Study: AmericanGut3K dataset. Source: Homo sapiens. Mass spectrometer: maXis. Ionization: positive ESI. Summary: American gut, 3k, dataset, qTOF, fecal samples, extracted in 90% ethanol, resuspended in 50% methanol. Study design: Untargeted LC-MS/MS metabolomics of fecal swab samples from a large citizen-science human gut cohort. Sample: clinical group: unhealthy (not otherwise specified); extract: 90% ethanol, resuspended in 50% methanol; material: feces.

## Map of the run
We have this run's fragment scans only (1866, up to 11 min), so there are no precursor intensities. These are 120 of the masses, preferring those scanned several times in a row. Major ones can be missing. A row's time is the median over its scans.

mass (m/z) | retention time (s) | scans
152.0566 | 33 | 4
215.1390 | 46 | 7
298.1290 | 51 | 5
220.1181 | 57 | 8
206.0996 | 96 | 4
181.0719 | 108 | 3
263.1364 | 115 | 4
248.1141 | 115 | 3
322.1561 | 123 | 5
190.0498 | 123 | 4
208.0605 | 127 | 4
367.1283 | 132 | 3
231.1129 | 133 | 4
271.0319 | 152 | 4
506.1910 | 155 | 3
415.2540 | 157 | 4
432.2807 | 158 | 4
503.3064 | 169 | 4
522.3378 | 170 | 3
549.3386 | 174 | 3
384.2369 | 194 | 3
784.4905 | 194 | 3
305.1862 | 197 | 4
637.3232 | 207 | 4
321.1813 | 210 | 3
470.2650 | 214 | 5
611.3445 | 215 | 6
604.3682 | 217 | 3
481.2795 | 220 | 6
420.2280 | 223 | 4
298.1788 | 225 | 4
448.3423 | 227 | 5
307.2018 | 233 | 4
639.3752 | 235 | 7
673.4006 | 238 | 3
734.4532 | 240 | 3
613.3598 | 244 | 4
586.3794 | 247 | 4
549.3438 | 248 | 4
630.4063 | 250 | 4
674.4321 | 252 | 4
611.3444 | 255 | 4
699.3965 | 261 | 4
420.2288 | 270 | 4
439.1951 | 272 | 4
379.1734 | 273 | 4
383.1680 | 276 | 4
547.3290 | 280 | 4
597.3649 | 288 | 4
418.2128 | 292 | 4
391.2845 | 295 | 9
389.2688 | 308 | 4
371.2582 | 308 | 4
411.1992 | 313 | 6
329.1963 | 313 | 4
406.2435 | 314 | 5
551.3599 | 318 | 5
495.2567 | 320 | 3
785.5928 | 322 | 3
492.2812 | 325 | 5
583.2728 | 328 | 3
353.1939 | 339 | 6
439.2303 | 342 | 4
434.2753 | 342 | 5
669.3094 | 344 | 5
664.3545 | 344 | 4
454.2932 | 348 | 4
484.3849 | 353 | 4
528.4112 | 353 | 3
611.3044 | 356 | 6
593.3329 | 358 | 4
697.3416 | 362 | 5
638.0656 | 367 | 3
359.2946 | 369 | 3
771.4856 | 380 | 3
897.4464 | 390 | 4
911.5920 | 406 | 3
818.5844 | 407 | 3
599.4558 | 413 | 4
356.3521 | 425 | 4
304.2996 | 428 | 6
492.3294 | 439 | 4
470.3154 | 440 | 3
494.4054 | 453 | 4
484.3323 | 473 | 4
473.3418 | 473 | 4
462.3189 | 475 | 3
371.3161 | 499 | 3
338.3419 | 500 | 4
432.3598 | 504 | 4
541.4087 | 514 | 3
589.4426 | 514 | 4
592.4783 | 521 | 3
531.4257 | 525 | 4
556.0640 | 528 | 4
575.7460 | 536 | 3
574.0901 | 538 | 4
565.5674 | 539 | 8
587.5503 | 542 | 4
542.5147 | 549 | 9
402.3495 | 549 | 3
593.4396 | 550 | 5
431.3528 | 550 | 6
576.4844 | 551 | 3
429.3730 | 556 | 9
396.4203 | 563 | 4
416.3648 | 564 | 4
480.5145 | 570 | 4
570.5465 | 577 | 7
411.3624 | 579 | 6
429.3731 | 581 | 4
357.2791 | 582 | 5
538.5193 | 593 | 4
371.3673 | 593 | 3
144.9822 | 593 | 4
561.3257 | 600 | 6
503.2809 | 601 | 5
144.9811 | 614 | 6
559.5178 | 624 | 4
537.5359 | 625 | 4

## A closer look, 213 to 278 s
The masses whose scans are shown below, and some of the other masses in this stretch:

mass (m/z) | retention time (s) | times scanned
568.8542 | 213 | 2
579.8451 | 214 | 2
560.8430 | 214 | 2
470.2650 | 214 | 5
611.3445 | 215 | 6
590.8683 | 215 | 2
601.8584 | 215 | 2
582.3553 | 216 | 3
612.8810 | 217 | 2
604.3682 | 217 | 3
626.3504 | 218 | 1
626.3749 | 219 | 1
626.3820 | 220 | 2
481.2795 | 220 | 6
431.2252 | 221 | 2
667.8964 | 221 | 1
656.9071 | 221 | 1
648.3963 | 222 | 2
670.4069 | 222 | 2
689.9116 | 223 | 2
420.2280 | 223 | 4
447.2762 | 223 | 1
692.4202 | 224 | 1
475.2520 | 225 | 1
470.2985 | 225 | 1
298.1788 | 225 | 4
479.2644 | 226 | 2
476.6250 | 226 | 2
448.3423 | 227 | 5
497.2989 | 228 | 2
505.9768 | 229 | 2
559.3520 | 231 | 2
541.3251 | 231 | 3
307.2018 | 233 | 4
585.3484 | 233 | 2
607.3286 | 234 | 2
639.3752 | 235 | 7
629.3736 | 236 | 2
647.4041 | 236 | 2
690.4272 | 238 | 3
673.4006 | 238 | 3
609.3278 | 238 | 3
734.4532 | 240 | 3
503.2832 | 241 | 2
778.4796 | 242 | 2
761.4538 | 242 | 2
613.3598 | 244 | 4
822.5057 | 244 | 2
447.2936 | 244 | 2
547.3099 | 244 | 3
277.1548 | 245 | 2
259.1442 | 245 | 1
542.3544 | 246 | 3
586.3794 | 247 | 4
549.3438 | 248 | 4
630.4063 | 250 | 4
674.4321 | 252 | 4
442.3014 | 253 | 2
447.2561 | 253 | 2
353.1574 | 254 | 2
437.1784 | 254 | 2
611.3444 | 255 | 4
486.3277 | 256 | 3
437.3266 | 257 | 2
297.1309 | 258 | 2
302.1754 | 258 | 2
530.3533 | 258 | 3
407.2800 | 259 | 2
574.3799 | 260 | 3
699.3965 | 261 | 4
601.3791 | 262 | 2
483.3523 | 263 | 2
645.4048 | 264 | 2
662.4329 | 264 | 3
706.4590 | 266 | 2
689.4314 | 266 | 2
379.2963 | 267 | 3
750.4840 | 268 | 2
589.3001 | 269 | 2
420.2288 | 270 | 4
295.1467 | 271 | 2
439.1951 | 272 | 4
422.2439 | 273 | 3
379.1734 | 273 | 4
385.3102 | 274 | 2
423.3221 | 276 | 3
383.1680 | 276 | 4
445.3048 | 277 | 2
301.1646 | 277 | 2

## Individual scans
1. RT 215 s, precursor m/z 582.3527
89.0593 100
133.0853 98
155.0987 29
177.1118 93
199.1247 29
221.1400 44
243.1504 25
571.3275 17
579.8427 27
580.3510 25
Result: Low-mass fragments fit 133.0853 C6H13O3+, 89.0593 C4H9O2+. Commonly read as 133.0853 (polyethylene glycol unit), 89.0593 (polyethylene glycol unit), though other structures fit.

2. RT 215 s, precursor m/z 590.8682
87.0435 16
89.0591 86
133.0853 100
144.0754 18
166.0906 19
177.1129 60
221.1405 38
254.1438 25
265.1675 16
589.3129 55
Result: Low-mass fragments fit 133.0853 C6H13O3+, 87.0435 C4H7O2+. Commonly read as 133.0853 (polyethylene glycol unit), though other structures fit.

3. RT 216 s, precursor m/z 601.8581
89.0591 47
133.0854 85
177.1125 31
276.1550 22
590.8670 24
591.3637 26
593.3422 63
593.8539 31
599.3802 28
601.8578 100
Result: Low-mass fragments fit 133.0854 C6H13O3+, 89.0591 C4H9O2+. Commonly read as 133.0854 (polyethylene glycol unit), 89.0591 (polyethylene glycol unit), though other structures fit.

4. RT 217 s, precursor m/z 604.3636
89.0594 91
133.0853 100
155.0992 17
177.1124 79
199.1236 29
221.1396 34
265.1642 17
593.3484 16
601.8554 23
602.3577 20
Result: Low-mass fragments fit 133.0853 C6H13O3+, 89.0594 C4H9O2+. Commonly read as 133.0853 (polyethylene glycol unit), 89.0594 (polyethylene glycol unit), though other structures fit.

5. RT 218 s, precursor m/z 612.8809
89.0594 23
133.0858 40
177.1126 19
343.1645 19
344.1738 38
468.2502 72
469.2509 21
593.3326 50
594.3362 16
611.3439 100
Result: Low-mass fragments fit 133.0858 C6H13O3+, 89.0594 C4H9O2+. Commonly read as 133.0858 (polyethylene glycol unit), 89.0594 (polyethylene glycol unit), though other structures fit.

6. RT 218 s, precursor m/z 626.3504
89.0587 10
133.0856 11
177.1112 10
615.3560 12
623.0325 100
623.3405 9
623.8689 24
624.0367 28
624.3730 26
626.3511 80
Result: Tentative composition C30H53NNaO11+. This ion alone may not settle the call. Some main peaks are unassigned, so the spectrum may be mixed.

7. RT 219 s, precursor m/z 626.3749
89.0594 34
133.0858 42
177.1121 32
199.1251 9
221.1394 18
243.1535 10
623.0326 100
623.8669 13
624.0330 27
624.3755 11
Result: Tentative composition C29H56NO13+. This ion alone may not settle the call.

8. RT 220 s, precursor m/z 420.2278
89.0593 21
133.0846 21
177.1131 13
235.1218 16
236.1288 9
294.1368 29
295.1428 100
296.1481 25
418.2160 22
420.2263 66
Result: Tentative composition C25H30N3O3+.
Peak formulas, by exact mass: 235.1218 = C16H15N2+ loss of C9H15NO3; 294.1368 = C18H18N2O2+•; 295.1428 = C18H19N2O2+ loss of C7H11NO; 420.2263 = C25H30N3O3+ precursor

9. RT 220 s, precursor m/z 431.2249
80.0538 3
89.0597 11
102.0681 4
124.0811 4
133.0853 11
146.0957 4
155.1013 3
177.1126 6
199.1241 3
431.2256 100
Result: C19H36NaO9+; most likely C19H36O9 as [M+Na]+. No structure assigned. This ion alone may not settle the call.
Peak formulas, by exact mass: 89.0597 = C4H9O2+; 133.0853 = C6H13O3+; 177.1126 = C8H17O4+; 431.2256 = C19H36NaO9+ precursor

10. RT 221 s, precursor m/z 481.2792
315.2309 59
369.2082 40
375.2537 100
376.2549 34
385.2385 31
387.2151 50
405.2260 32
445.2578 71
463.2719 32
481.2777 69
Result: C26H41O8+; most likely C26H40O8 as [M+H]+. No structure assigned.

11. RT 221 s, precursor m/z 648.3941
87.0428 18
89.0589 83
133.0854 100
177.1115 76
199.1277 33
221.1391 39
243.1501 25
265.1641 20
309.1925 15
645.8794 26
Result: Tentative composition C32H58NO12+. A better scan would help confirm this.
Peak formulas, by exact mass: 89.0589 = C4H9O2+; 133.0854 = C6H13O3+; 177.1115 = C8H17O4+; 265.1641 = C12H25O6+; 309.1925 = C17H27NO4+•

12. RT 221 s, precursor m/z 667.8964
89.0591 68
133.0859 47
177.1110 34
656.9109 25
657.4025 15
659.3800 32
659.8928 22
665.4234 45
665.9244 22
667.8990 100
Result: Low-mass fragments fit 133.0859 C6H13O3+, 89.0591 C4H9O2+. Commonly read as 133.0859 (polyethylene glycol unit), 89.0591 (polyethylene glycol unit), though other structures fit.

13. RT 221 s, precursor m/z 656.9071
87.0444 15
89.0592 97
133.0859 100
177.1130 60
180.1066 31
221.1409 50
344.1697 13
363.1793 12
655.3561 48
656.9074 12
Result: Low-mass fragments fit 133.0859 C6H13O3+, 89.0592 C4H9O2+. Commonly read as 133.0859 (polyethylene glycol unit), 89.0592 (polyethylene glycol unit), though other structures fit.

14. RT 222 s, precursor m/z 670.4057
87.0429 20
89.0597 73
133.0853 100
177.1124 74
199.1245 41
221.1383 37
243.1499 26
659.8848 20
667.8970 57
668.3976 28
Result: Low-mass fragments fit 133.0853 C6H13O3+, 89.0597 C4H9O2+. Commonly read as 133.0853 (polyethylene glycol unit), 89.0597 (polyethylene glycol unit), though other structures fit.

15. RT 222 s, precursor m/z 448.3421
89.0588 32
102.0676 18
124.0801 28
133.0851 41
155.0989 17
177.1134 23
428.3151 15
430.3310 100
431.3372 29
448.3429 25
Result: Ion formula C27H46NO4+; adduct and structure open. A better scan would help confirm this.
Peak formulas, by exact mass: 430.3310 = C27H44NO3+ loss of H2O; 448.3429 = C27H46NO4+ precursor

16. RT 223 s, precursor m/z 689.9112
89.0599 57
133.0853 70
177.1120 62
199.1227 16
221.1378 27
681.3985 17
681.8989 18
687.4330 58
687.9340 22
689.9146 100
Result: Low-mass fragments fit 133.0853 C6H13O3+, 89.0599 C4H9O2+. Commonly read as 133.0853 (polyethylene glycol unit), 89.0599 (polyethylene glycol unit), though other structures fit.

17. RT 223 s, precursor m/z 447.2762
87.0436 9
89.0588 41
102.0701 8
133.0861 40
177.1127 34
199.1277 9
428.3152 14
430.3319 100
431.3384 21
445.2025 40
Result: Low-mass fragments fit 133.0861 C6H13O3+, 87.0436 C4H7O2+. Commonly read as 133.0861 (polyethylene glycol unit), though other structures fit.

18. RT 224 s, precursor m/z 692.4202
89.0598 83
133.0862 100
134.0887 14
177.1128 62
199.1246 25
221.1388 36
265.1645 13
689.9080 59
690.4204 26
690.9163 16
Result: Tentative composition C34H62NO13+. A better scan would help confirm this.
Peak formulas, by exact mass: 89.0598 = C4H9O2+; 133.0862 = C6H13O3+; 177.1128 = C8H17O4+; 221.1388 = C10H21O5+; 265.1645 = C12H25O6+

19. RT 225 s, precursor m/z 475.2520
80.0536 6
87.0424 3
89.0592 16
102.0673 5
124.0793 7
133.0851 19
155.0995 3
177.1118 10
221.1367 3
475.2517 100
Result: C21H40NaO10+; most likely C21H40O10 as [M+Na]+. No structure assigned. This ion alone may not settle the call.
Peak formulas, by exact mass: 89.0592 = C4H9O2+; 133.0851 = C6H13O3+; 177.1118 = C8H17O4+; 475.2517 = C21H40NaO10+ precursor

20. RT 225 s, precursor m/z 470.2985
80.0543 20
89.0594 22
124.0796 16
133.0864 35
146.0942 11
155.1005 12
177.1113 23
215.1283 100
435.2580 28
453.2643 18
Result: Low-mass fragments fit 89.0594 C4H9O2+. Commonly read as 89.0594 (polyethylene glycol unit), though other structures fit.

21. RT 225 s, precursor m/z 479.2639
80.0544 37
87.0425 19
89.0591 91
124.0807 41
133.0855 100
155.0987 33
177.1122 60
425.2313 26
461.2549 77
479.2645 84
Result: Tentative composition C26H39O8+.

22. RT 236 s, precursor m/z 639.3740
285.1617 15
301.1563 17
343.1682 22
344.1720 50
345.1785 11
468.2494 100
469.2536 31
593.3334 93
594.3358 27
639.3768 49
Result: C35H51N4O7+; most likely C35H50N4O7 as [M+H]+. No structure assigned.
Peak formulas, by exact mass: 301.1563 = C20H19N3+•; 343.1682 = C24H23O2+; 344.1720 = C19H24N2O4+•; 345.1785 = C16H27NO7+•; 468.2494 = C26H34N3O5+ loss of C9H17NO2; 593.3334 = C33H45N4O6+ loss of C2H6O; 639.3768 = C35H51N4O7+ precursor

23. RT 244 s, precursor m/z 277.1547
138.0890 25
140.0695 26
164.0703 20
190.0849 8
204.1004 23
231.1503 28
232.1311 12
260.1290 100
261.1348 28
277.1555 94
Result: C15H21N2O3+; most likely C15H20N2O3 as [M+H]+. No structure assigned.

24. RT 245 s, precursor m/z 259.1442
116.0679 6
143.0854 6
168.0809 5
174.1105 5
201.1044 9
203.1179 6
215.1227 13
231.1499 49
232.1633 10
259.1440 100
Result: Tentative composition C15H19N2O2+.

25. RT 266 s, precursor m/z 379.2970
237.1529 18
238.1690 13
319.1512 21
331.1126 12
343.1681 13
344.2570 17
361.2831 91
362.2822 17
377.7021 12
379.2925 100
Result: Not annotated.

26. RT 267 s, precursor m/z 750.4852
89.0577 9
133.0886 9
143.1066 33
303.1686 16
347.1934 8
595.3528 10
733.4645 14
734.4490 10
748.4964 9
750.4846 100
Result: Tentative composition C34H72NO16+. A better scan would help confirm this.

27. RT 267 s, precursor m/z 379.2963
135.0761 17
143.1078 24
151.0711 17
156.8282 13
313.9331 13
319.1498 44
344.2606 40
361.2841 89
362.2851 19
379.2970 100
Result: Tentative composition C22H39N2O3+. A better scan would help confirm this.

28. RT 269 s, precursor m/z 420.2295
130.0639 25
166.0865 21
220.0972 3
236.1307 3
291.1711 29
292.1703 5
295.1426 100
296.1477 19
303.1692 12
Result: Tentative composition C25H30N3O3+.

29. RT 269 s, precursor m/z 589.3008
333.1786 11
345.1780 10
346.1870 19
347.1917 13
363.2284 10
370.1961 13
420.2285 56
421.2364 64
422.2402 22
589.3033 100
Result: C33H41N4O6+; most likely C33H40N4O6 as [M+H]+. No structure assigned. A better scan would help confirm this.
Peak formulas, by exact mass: 347.1917 = C14H27N4O6+; 370.1961 = C17H28N3O6+; 421.2364 = C27H33O4+ loss of C6H8N4O2; 589.3033 = C33H41N4O6+ precursor
Ranked candidates for C33H40N4O6 [M+H]+: C=CC1=C(C)C(=O)NC1Cc1[nH]c(Cc2[nH]c3c(c2C)C(=O)CC3=C2NC(C(=O)O)C(C)C2CCC(=O)O)c(CC)c1C: 28%; CCC1=C(C)C(=Cc2[nH]c(Cc3[nH]c(C=C4NC(=O)C(C)=C4CC)c(C)c3CCC(=O)O)c(CCC(=O)O)c2C)NC1=O: 7%; C=CC1=C(C)C(=O)NC1Cc1[nH]c(Cc2[nH]c3c(c2C)C(=O)CC3=C2NC(CC(=O)O)C(C)C2CC(=O)O)c(CC)c1C: 6%; COCOCCn1c(=O)c(-c2cccc(C)c2C)cn(CC(=O)N2CCC(N3CCc4ccccc4CC3=O)CC2)c1=O: 4%; something else: 55%

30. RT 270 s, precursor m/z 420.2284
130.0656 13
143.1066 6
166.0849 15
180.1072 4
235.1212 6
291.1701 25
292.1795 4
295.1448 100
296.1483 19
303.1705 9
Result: Tentative composition C25H30N3O3+.

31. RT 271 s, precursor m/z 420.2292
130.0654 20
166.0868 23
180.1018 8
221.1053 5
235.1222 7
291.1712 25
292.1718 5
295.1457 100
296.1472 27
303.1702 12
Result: Tentative composition C25H30N3O3+. A better scan would help confirm this.

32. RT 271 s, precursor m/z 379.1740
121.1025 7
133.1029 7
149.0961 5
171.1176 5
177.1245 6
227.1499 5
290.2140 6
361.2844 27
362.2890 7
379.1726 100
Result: Tentative composition C18H28NaO7+. A better scan would help confirm this.

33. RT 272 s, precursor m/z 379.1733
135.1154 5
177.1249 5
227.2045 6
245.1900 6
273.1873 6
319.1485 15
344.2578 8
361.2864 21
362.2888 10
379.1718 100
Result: Ion formula C18H28NaO7+; adduct and structure open. A better scan would help confirm this.

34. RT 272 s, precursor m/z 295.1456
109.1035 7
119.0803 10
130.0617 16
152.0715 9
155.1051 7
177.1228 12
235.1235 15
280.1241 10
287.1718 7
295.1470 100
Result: Precursor loses C2H4O2 to 235.1235.

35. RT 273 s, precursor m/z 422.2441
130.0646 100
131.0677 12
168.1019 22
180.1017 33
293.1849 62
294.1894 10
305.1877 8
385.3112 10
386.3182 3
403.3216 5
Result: C25H32N3O3+; most likely C25H31N3O3 as [M+H]+. No structure assigned.
Peak formulas, by exact mass: 130.0646 = C9H8N+; 168.1019 = C9H14NO2+; 180.1017 = C10H14NO2+; 293.1849 = C16H25N2O3+ loss of C9H7N

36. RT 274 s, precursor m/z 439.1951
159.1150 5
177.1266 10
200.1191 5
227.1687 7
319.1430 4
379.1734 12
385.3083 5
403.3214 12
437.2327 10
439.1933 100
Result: Tentative composition C20H32NaO9+. A better scan would help confirm this.

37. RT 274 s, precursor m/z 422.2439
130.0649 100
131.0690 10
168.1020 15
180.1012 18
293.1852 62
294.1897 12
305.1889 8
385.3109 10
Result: C25H32N3O3+; most likely C25H31N3O3 as [M+H]+. No structure assigned.
Peak formulas, by exact mass: 130.0649 = C9H8N+; 168.1020 = C9H14NO2+; 180.1012 = C10H14NO2+; 293.1852 = C16H25N2O3+ loss of C9H7N; 305.1889 = C22H25O+ loss of C3H7N3O2

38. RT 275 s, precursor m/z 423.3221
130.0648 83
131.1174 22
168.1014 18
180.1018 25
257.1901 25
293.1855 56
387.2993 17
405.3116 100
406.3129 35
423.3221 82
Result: C24H43N2O4+; most likely C24H42N2O4 as [M+H]+. No structure assigned. A better scan would help confirm this.
Peak formulas, by exact mass: 130.0648 = C9H8N+; 131.1174 = C6H15N2O+; 168.1014 = C9H14NO2+; 180.1018 = C10H14NO2+; 293.1855 = C16H25N2O3+ loss of C8H18O; 387.2993 = C24H39N2O2+ loss of 2 H2O; 405.3116 = C24H41N2O3+ loss of H2O; 423.3221 = C24H43N2O4+ precursor

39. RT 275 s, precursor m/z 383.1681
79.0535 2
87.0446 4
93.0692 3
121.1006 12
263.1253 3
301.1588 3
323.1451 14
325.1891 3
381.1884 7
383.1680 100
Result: Tentative composition C17H28NaO8+. A better scan would help confirm this.
Peak formulas, by exact mass: 79.0535 = C6H7+; 87.0446 = C4H7O2+; 93.0692 = C7H9+; 121.1006 = C9H13+; 263.1253 = C13H20NaO4+ loss of C4H8O4; 323.1451 = C15H24NaO6+ loss of C2H4O2; 383.1680 = C17H28NaO8+ precursor

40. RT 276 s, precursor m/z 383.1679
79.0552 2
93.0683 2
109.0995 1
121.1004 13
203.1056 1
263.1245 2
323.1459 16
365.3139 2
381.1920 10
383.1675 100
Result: Tentative composition C17H28NaO8+. A better scan would help confirm this.
Peak formulas, by exact mass: 121.1004 = C9H13+; 203.1056 = C13H15O2+; 263.1245 = C13H20NaO4+ loss of C4H8O4; 323.1459 = C15H24NaO6+ loss of C2H4O2; 383.1675 = C17H28NaO8+ precursor

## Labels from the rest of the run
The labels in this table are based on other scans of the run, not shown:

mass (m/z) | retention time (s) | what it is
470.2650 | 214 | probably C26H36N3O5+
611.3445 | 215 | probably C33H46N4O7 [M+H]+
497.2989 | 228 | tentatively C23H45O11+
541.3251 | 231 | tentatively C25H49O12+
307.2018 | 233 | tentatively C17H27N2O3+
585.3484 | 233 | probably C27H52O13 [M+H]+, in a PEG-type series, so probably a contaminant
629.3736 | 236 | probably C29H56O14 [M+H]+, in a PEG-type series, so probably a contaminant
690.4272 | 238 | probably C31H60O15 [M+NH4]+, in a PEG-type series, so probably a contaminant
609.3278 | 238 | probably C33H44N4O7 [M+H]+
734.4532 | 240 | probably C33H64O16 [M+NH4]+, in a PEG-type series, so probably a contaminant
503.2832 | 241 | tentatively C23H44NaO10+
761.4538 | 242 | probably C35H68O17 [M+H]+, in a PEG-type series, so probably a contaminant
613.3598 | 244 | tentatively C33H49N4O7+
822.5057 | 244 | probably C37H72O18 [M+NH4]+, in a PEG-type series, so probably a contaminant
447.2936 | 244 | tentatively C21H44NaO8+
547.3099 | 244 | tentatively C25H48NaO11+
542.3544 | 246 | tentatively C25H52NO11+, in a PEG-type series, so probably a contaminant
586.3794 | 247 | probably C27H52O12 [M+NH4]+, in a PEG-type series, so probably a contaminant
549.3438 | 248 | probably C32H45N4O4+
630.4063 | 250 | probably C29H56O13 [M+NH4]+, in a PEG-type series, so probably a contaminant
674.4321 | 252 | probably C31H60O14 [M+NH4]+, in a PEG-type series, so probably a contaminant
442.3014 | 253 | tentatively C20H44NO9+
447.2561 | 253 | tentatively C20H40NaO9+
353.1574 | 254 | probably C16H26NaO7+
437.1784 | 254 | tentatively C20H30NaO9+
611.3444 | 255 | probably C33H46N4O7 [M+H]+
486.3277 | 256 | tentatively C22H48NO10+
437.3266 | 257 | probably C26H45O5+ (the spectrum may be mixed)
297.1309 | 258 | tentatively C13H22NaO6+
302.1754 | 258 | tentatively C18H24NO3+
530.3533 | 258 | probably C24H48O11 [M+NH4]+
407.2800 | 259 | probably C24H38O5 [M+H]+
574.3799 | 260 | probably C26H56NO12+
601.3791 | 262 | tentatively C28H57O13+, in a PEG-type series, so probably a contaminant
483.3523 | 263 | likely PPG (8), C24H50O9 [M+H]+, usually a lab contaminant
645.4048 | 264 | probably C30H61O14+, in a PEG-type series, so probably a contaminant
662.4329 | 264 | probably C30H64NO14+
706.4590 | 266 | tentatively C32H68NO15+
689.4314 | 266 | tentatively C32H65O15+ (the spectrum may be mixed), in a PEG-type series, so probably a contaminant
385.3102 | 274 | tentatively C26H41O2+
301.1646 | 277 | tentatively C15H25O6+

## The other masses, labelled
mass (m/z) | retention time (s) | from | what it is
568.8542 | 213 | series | likely a PEG-type polymer or detergent, one of a series 44.026 Da apart in neutral mass
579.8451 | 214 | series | likely a PEG-type polymer or detergent, one of a series 44.026 Da apart in neutral mass
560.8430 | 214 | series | likely a PEG-type polymer or detergent, one of a series 44.026 Da apart in neutral mass
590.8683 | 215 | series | likely a PEG-type polymer or detergent, one of a series 44.026 Da apart in neutral mass
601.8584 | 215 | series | likely a PEG-type polymer or detergent, one of a series 44.026 Da apart in neutral mass
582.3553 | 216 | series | likely a PEG-type polymer or detergent, one of a series 44.026 Da apart in neutral mass
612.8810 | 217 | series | likely a PEG-type polymer or detergent, one of a series 44.026 Da apart in neutral mass
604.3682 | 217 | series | likely a PEG-type polymer or detergent, one of a series 44.026 Da apart in neutral mass
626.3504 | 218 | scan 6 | tentatively C30H53NNaO11+ (the spectrum may be mixed)
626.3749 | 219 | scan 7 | tentatively C29H56NO13+
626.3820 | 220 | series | likely a PEG-type polymer or detergent, one of a series 44.026 Da apart in neutral mass
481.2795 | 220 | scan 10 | probably C26H40O8 [M+H]+
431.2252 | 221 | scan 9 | probably C19H36O9 [M+Na]+, in a PEG-type series, so probably a contaminant
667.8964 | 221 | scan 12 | unknown
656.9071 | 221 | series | likely a PEG-type polymer or detergent, one of a series 44.026 Da apart in neutral mass
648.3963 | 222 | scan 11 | tentatively C32H58NO12+, in a PEG-type series, so probably a contaminant
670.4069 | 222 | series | likely a PEG-type polymer or detergent, one of a series 44.026 Da apart in neutral mass
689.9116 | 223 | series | likely a PEG-type polymer or detergent, one of a series 44.026 Da apart in neutral mass
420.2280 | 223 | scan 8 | tentatively C25H30N3O3+
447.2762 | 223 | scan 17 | unknown
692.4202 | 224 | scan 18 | tentatively C34H62NO13+, in a PEG-type series, so probably a contaminant
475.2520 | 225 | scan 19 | probably C21H40O10 [M+Na]+, in a PEG-type series, so probably a contaminant
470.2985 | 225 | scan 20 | unknown
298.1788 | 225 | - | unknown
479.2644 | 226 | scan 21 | tentatively C26H39O8+
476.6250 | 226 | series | likely a PEG-type polymer or detergent, one of a series 44.026 Da apart in neutral mass
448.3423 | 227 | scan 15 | probably C27H46NO4+
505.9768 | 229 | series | likely a PEG-type polymer or detergent, one of a series 44.026 Da apart in neutral mass
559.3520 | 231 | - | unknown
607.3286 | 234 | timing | probably [M+Na]+ of the molecule that gives 585.3484 (C27H52O13), in a PEG-type series, so probably a contaminant
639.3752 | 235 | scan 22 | probably C35H50N4O7 [M+H]+
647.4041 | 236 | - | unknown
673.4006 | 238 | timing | probably [M+H]+ of the molecule that gives 690.4272 (C31H60O15), in a PEG-type series, so probably a contaminant
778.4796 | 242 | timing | probably [M+NH4]+ of the molecule that gives 761.4538 (C35H68O17), in a PEG-type series, so probably a contaminant
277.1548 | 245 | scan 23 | probably C15H20N2O3 [M+H]+
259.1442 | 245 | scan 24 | tentatively C15H19N2O2+
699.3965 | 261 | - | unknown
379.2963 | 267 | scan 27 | tentatively C22H39N2O3+
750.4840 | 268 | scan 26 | tentatively C34H72NO16+
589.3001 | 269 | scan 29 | probably C33H40N4O6 [M+H]+
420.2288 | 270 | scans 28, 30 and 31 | tentatively C25H30N3O3+
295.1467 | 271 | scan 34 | unknown
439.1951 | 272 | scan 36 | tentatively C20H32NaO9+
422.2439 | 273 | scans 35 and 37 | probably C25H31N3O3 [M+H]+
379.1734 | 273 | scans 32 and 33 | tentatively C18H28NaO7+
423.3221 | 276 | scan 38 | probably C24H42N2O4 [M+H]+
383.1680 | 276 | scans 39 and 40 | tentatively C17H28NaO8+
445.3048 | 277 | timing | probably [M+Na]+ of the molecule that gives 423.3221 (C24H42N2O4)

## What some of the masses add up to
- At 233 s, 2 masses probably come from one molecule, C27H52O13, in a PEG-type series, so probably a contaminant: 585.3484 [M+H]+ and 607.3286 [M+Na]+.
- At 238 s, 2 masses probably come from one molecule, C31H60O15, in a PEG-type series, so probably a contaminant: 690.4272 [M+NH4]+ and 673.4006 [M+H]+.
- At 242 s, 2 masses probably come from one molecule, C35H68O17, in a PEG-type series, so probably a contaminant: 761.4538 [M+H]+ and 778.4796 [M+NH4]+.
- At 276 s, 2 masses probably come from one molecule, C24H42N2O4: 423.3221 [M+H]+ and 445.3048 [M+Na]+.